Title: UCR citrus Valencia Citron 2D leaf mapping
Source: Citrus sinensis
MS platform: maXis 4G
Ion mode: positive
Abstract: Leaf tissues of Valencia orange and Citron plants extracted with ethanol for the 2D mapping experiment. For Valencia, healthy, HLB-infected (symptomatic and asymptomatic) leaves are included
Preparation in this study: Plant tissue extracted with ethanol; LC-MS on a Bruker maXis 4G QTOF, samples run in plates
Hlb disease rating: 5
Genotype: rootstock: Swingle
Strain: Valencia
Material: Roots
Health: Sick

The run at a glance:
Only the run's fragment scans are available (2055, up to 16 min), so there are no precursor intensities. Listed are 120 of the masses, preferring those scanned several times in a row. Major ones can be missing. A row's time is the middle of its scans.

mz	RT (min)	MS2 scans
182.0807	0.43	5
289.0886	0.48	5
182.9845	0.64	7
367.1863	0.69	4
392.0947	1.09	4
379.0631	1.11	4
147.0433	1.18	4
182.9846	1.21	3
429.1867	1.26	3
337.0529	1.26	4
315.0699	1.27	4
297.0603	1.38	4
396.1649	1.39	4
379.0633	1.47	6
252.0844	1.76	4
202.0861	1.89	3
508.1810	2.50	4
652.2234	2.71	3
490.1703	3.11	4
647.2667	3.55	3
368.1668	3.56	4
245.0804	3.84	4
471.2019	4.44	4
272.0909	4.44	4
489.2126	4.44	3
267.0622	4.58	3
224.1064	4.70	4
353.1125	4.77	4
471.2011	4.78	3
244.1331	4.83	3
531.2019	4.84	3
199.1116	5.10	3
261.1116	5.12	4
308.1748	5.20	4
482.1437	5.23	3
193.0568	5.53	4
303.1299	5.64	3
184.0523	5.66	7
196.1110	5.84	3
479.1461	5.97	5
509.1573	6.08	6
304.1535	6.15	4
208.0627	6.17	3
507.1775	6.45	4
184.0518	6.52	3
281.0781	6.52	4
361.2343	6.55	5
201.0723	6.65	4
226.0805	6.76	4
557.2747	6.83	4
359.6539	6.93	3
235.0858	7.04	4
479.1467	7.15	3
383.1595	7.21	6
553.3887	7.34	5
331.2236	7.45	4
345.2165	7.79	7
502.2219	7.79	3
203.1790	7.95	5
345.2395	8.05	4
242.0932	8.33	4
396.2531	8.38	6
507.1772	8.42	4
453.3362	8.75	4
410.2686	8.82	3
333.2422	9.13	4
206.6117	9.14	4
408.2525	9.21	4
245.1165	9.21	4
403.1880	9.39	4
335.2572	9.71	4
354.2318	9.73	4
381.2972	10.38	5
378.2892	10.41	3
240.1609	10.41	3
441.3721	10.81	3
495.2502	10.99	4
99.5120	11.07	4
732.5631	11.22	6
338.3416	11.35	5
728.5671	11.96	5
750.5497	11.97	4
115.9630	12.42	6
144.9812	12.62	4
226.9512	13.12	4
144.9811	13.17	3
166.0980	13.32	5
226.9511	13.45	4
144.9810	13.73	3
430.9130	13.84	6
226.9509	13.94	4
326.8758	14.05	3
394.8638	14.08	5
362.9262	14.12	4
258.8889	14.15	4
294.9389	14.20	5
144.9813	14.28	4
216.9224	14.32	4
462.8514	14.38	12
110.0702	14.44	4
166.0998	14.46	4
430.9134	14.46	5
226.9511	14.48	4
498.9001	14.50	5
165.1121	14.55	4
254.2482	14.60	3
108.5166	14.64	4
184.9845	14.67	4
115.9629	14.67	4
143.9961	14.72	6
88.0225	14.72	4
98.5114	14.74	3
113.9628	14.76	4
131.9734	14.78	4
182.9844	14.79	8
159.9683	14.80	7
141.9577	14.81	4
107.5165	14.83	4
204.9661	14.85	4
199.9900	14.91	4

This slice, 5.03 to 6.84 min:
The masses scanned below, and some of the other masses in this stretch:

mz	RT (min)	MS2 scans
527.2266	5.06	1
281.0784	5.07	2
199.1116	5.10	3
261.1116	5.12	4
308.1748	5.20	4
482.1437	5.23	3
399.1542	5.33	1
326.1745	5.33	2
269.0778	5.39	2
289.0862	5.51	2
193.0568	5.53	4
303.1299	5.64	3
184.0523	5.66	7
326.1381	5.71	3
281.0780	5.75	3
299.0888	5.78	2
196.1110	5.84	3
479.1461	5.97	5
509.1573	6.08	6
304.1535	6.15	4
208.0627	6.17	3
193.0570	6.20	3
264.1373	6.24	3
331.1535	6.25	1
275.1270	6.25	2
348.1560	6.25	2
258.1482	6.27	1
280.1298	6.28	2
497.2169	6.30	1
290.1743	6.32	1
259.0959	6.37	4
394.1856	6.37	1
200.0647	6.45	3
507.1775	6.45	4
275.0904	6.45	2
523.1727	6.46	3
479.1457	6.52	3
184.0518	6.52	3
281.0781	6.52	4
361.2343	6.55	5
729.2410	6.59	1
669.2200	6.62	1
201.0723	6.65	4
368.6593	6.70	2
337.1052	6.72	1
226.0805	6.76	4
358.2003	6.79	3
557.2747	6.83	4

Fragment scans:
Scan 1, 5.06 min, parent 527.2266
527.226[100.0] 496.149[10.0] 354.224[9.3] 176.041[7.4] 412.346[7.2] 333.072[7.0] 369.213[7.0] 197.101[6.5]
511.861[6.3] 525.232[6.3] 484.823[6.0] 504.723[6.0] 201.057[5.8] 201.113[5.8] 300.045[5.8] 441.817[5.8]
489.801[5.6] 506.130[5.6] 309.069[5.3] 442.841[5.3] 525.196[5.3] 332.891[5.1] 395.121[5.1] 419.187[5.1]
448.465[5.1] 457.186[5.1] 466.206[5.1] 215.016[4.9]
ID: The ion is C27H36NaO9+. Another ion of the same compound would help confirm this.

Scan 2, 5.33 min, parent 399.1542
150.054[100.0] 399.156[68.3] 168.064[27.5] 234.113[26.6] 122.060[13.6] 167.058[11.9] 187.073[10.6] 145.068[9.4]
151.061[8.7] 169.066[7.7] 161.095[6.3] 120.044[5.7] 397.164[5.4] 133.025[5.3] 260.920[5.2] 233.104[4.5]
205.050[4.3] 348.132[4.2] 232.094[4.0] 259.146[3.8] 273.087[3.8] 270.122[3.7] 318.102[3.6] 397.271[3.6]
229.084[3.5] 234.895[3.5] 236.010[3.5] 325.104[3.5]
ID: Formula candidates: C21H23N2O6+, score 0.28.

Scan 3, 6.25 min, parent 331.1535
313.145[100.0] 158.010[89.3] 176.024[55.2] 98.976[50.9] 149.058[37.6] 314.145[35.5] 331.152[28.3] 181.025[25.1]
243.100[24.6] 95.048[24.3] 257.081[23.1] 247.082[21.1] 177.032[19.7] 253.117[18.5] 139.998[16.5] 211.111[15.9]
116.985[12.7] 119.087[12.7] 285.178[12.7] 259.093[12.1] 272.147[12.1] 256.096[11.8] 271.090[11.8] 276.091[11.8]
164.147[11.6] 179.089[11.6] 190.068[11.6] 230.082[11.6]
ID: Tentative composition C19H23O5+. Some main peaks are unassigned, so the spectrum may be mixed.

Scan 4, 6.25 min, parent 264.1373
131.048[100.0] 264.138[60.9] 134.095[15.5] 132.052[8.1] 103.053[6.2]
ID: Likely formula C18H17NO ([M+H]+, ion C18H18NO+).
Peak assignments:
103.053 C8H7+ loss of C10H11NO
131.048 C9H7O+ loss of C9H11N
134.095 C9H12N+ loss of C9H6O
264.138 precursor
Ranked candidates for C18H17NO [M+H]+:
N-methyl-3-phenyl-N-[(Z)-2-phenylethenyl]prop-2-enamide, CN(C=Cc1ccccc1)C(=O)C=Cc1ccccc1, p=0.49
none of these, p=0.51

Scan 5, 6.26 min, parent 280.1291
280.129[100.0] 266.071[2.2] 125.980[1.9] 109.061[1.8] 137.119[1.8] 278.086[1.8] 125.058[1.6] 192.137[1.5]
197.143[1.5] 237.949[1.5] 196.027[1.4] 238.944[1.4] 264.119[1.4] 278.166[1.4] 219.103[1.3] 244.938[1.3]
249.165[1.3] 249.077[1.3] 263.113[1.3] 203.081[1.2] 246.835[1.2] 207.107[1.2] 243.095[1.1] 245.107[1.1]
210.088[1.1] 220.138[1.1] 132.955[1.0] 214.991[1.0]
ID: The ion is C16H19NNaO2+. Another ion of the same compound would help confirm this.

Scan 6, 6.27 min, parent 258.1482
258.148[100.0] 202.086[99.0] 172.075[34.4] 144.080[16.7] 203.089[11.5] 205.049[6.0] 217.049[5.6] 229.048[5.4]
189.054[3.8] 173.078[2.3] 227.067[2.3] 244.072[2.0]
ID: Likely formula C16H19NO2 ([M+H]+, ion C16H20NO2+).
Peak assignments:
144.080 C10H10N+ loss of C6H10O2
172.075 C11H10NO+ loss of C5H10O
202.086 C12H12NO2+ loss of C4H8
258.148 precursor
Ranked candidates for C16H19NO2 [M+H]+:
4-methoxy-1-methyl-3-(3-methylbut-2-enyl)quinolin-2-one, COc1c(CC=C(C)C)c(=O)n(C)c2ccccc12, p=0.31
none of these, p=0.69

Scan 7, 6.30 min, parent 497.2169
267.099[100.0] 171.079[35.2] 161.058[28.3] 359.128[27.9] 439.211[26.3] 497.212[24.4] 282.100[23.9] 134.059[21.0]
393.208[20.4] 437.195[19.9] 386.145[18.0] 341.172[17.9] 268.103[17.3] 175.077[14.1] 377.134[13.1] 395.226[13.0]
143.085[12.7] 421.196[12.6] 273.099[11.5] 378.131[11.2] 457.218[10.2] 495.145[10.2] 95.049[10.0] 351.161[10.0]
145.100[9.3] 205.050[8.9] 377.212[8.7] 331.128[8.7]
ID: Tentative composition C28H33O8+. This scan alone may not settle the call.
Peak assignments:
95.049 C6H7O+
143.085 C11H11+
145.100 C11H13+
161.058 C10H9O2+
171.079 C12H11O+
175.077 C11H11O2+
205.050 C11H9O4+
267.099 C17H15O3+
273.099 C12H17O7+
341.172 C21H25O4+ loss of C7H8O4
351.161 C22H23O4+ loss of C6H10O4
377.212 C25H29O3+ loss of C3H4O5
393.208 C25H29O4+ loss of C3H4O4
437.195 C26H29O6+ loss of C2H4O2
439.211 C26H31O6+ loss of C2H2O2
497.212 precursor

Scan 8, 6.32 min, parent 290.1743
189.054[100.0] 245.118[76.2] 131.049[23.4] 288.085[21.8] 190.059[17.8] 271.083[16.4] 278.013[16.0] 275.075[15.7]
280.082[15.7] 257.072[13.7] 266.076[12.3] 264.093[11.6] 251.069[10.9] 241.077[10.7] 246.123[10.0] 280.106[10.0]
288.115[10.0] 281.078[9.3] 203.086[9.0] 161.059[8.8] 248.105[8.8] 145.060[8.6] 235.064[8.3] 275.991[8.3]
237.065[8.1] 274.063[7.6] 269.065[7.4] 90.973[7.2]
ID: Tentative composition C17H24NO3+.
Peak assignments:
131.049 C9H7O+ loss of C8H17NO2
161.059 C10H9O2+ loss of C7H15NO
189.054 C11H9O3+ loss of C6H15N
245.118 C15H17O3+ loss of C2H7N

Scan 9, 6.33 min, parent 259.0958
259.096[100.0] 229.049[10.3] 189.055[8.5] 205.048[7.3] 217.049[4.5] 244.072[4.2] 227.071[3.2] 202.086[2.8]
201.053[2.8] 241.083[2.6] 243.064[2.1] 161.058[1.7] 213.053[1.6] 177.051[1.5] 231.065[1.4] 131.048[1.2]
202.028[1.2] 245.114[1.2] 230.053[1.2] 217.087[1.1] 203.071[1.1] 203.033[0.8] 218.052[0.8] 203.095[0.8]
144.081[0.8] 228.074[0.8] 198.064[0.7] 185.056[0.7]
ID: Likely formula C15H14O4 ([M+H]+, ion C15H15O4+).
Peak assignments:
131.048 C9H7O+ loss of C6H8O3
161.058 C10H9O2+ loss of C5H6O2
189.055 C11H9O3+ loss of C4H6O
201.053 C12H9O3+ loss of C3H6O
203.033 C11H7O4+ loss of C4H8
203.071 C12H11O3+ loss of C3H4O
205.048 C11H9O4+ loss of C4H6
213.053 C13H9O3+ loss of C2H6O
217.049 C12H9O4+ loss of C3H6
217.087 C13H13O3+ loss of C2H2O
227.071 C14H11O3+ loss of CH4O
229.049 C13H9O4+ loss of C2H6
231.065 C13H11O4+ loss of C2H4
243.064 C14H11O4+ loss of CH4
259.096 precursor
Ranked candidates for C15H14O4 [M+H]+:
Xanthoxyletin, COc1c2c(cc3oc(=O)ccc13)OC(C)(C)C=C2, p=0.24
5-Methoxyseselin, COc1cc2c(c3oc(=O)ccc13)C=CC(C)(C)O2, p=0.07
none of these, p=0.69

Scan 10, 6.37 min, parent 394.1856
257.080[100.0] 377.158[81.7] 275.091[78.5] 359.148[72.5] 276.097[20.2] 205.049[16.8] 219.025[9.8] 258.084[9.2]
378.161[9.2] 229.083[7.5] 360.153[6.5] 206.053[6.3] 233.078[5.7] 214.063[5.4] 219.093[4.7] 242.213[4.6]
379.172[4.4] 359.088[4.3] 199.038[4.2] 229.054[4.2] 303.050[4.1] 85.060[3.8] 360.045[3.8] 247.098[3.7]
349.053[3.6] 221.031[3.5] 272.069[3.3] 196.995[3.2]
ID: Likely formula C20H24O7 ([M+NH4]+, ion C20H28NO7+).
Peak assignments:
199.038 C12H7O3+
205.049 C11H9O4+ loss of C9H19NO3
275.091 C15H15O5+ loss of C5H13NO2
359.148 C20H23O6+ loss of H2O + NH3
377.158 C20H25O7+ loss of NH3
Ranked candidates for C20H24O7 [M+NH4]+:
Grandmarin isovalerate, COc1cc2c(c3oc(=O)ccc13)C(O)C(OC(=O)CC(C)C)C(C)(C)O2, p=0.06
COc1ccc2ccc(=O)oc2c1C1OC1C(C)(O)COC(=O)CC(C)C, p=0.04
none of these, p=0.90

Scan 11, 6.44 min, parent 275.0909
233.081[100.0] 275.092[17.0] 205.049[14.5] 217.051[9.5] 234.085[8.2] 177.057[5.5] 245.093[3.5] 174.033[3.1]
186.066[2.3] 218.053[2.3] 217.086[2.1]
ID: The ion is C15H15O5+.
Peak assignments:
205.049 C11H9O4+ loss of C4H6O
217.051 C12H9O4+ loss of C3H6O
233.081 C13H13O4+ loss of C2H2O

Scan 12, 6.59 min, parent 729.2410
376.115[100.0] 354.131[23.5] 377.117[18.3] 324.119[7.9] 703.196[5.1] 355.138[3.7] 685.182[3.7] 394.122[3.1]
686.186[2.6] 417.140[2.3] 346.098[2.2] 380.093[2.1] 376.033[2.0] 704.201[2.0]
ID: The ion is C40H38N2NaO10+.
Peak assignments:
324.119 C17H19NNaO4+

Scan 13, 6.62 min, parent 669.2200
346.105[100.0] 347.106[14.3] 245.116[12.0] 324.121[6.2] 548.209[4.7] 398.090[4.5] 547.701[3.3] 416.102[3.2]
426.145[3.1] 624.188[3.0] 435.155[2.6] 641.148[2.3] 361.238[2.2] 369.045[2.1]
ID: The ion is C38H34N2NaO8+.

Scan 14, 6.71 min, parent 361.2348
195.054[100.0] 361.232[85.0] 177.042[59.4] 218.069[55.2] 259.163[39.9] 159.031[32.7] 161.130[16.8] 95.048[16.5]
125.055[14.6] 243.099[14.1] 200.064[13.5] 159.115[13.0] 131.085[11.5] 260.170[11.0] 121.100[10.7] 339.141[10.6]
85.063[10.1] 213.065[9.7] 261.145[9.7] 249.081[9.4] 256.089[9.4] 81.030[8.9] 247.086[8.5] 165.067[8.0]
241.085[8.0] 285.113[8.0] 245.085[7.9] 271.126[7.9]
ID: The ion is C20H34NaO4+. This scan alone may not settle the call. Some main peaks are unassigned, so the spectrum may be mixed.

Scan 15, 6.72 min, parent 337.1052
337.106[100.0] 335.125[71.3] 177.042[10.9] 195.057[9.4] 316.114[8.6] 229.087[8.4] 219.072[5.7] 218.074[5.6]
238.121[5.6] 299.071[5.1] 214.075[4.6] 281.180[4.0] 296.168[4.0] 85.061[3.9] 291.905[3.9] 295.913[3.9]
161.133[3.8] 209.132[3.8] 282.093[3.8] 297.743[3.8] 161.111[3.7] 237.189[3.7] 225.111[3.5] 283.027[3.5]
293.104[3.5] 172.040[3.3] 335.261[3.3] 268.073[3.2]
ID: Tentative composition C18H18NaO5+. This scan alone may not settle the call.

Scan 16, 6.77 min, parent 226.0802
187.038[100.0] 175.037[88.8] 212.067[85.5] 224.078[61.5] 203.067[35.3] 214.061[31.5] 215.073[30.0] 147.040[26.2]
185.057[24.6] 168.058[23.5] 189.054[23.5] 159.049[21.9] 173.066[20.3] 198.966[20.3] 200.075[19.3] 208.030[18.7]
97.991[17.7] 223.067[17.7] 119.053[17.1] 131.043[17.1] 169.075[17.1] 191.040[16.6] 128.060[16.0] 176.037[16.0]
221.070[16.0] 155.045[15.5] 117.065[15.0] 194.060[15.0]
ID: Small ions: 117.065 C4H9N2O2+.

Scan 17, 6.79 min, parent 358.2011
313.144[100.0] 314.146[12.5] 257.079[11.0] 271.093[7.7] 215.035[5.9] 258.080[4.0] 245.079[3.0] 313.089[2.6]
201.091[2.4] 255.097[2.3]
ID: Tentative composition C21H28NO4+. This scan alone may not settle the call.
Peak assignments:
215.035 C12H7O4+ loss of C9H21N
257.079 C15H13O4+ loss of C6H15N
313.144 C19H21O4+ loss of C2H7N

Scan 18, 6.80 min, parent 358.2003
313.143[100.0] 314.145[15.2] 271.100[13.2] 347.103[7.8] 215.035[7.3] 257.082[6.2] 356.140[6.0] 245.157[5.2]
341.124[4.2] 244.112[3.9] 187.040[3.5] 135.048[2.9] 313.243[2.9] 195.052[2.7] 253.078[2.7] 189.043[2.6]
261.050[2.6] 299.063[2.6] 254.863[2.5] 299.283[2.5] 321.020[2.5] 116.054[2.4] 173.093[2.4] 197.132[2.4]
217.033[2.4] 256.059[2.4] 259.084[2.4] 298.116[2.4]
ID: Tentative composition C21H28NO4+. This scan alone may not settle the call.
Peak assignments:
215.035 C12H7O4+ loss of C9H21N
257.082 C15H13O4+ loss of C6H15N
313.143 C19H21O4+ loss of C2H7N

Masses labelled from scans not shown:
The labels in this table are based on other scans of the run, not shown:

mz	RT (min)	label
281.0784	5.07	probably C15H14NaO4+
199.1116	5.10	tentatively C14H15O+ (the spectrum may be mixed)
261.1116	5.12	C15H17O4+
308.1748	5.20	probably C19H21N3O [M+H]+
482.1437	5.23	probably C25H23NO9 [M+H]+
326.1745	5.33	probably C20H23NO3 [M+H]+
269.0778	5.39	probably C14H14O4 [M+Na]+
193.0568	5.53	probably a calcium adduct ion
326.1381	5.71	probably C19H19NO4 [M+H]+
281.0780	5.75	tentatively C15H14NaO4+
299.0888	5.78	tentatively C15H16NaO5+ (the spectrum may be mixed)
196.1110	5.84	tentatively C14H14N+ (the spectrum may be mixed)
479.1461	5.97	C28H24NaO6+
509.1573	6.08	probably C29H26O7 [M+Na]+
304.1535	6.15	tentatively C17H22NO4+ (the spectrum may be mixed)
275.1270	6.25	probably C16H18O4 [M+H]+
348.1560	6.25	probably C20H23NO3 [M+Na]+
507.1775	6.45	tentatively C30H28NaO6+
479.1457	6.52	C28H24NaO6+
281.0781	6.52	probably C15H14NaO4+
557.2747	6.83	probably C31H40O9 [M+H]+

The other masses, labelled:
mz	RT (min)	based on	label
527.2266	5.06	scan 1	probably C27H36NaO9+
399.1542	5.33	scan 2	unassigned
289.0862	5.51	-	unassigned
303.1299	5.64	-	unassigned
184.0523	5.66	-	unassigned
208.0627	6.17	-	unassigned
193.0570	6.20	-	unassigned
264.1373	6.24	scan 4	probably C18H17NO [M+H]+
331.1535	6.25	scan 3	tentatively C19H23O5+ (the spectrum may be mixed)
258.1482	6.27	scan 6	probably C16H19NO2 [M+H]+
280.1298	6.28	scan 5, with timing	probably [M+Na]+ of the molecule that gives 258.1482 (C16H19NO2)
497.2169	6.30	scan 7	tentatively C28H33O8+
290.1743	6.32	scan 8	tentatively C17H24NO3+
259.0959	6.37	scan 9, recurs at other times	probably C15H14O4 [M+H]+ (perhaps background, or a peak's tail)
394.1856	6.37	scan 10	probably C20H24O7 [M+NH4]+
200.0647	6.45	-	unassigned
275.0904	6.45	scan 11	C15H15O5+
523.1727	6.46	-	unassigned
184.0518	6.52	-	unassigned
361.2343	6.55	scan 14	probably C20H34NaO4+ (the spectrum may be mixed)
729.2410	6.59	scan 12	C40H38N2NaO10+
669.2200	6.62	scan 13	C38H34N2NaO8+
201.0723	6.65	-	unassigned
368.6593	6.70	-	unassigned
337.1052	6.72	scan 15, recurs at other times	tentatively C18H18NaO5+ (perhaps background, or a peak's tail)
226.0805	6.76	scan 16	unassigned
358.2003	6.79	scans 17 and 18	tentatively C21H28NO4+

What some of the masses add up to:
- At 6.27 min, 2 masses probably come from one molecule, C16H19NO2: 258.1482 [M+H]+ and 280.1298 [M+Na]+.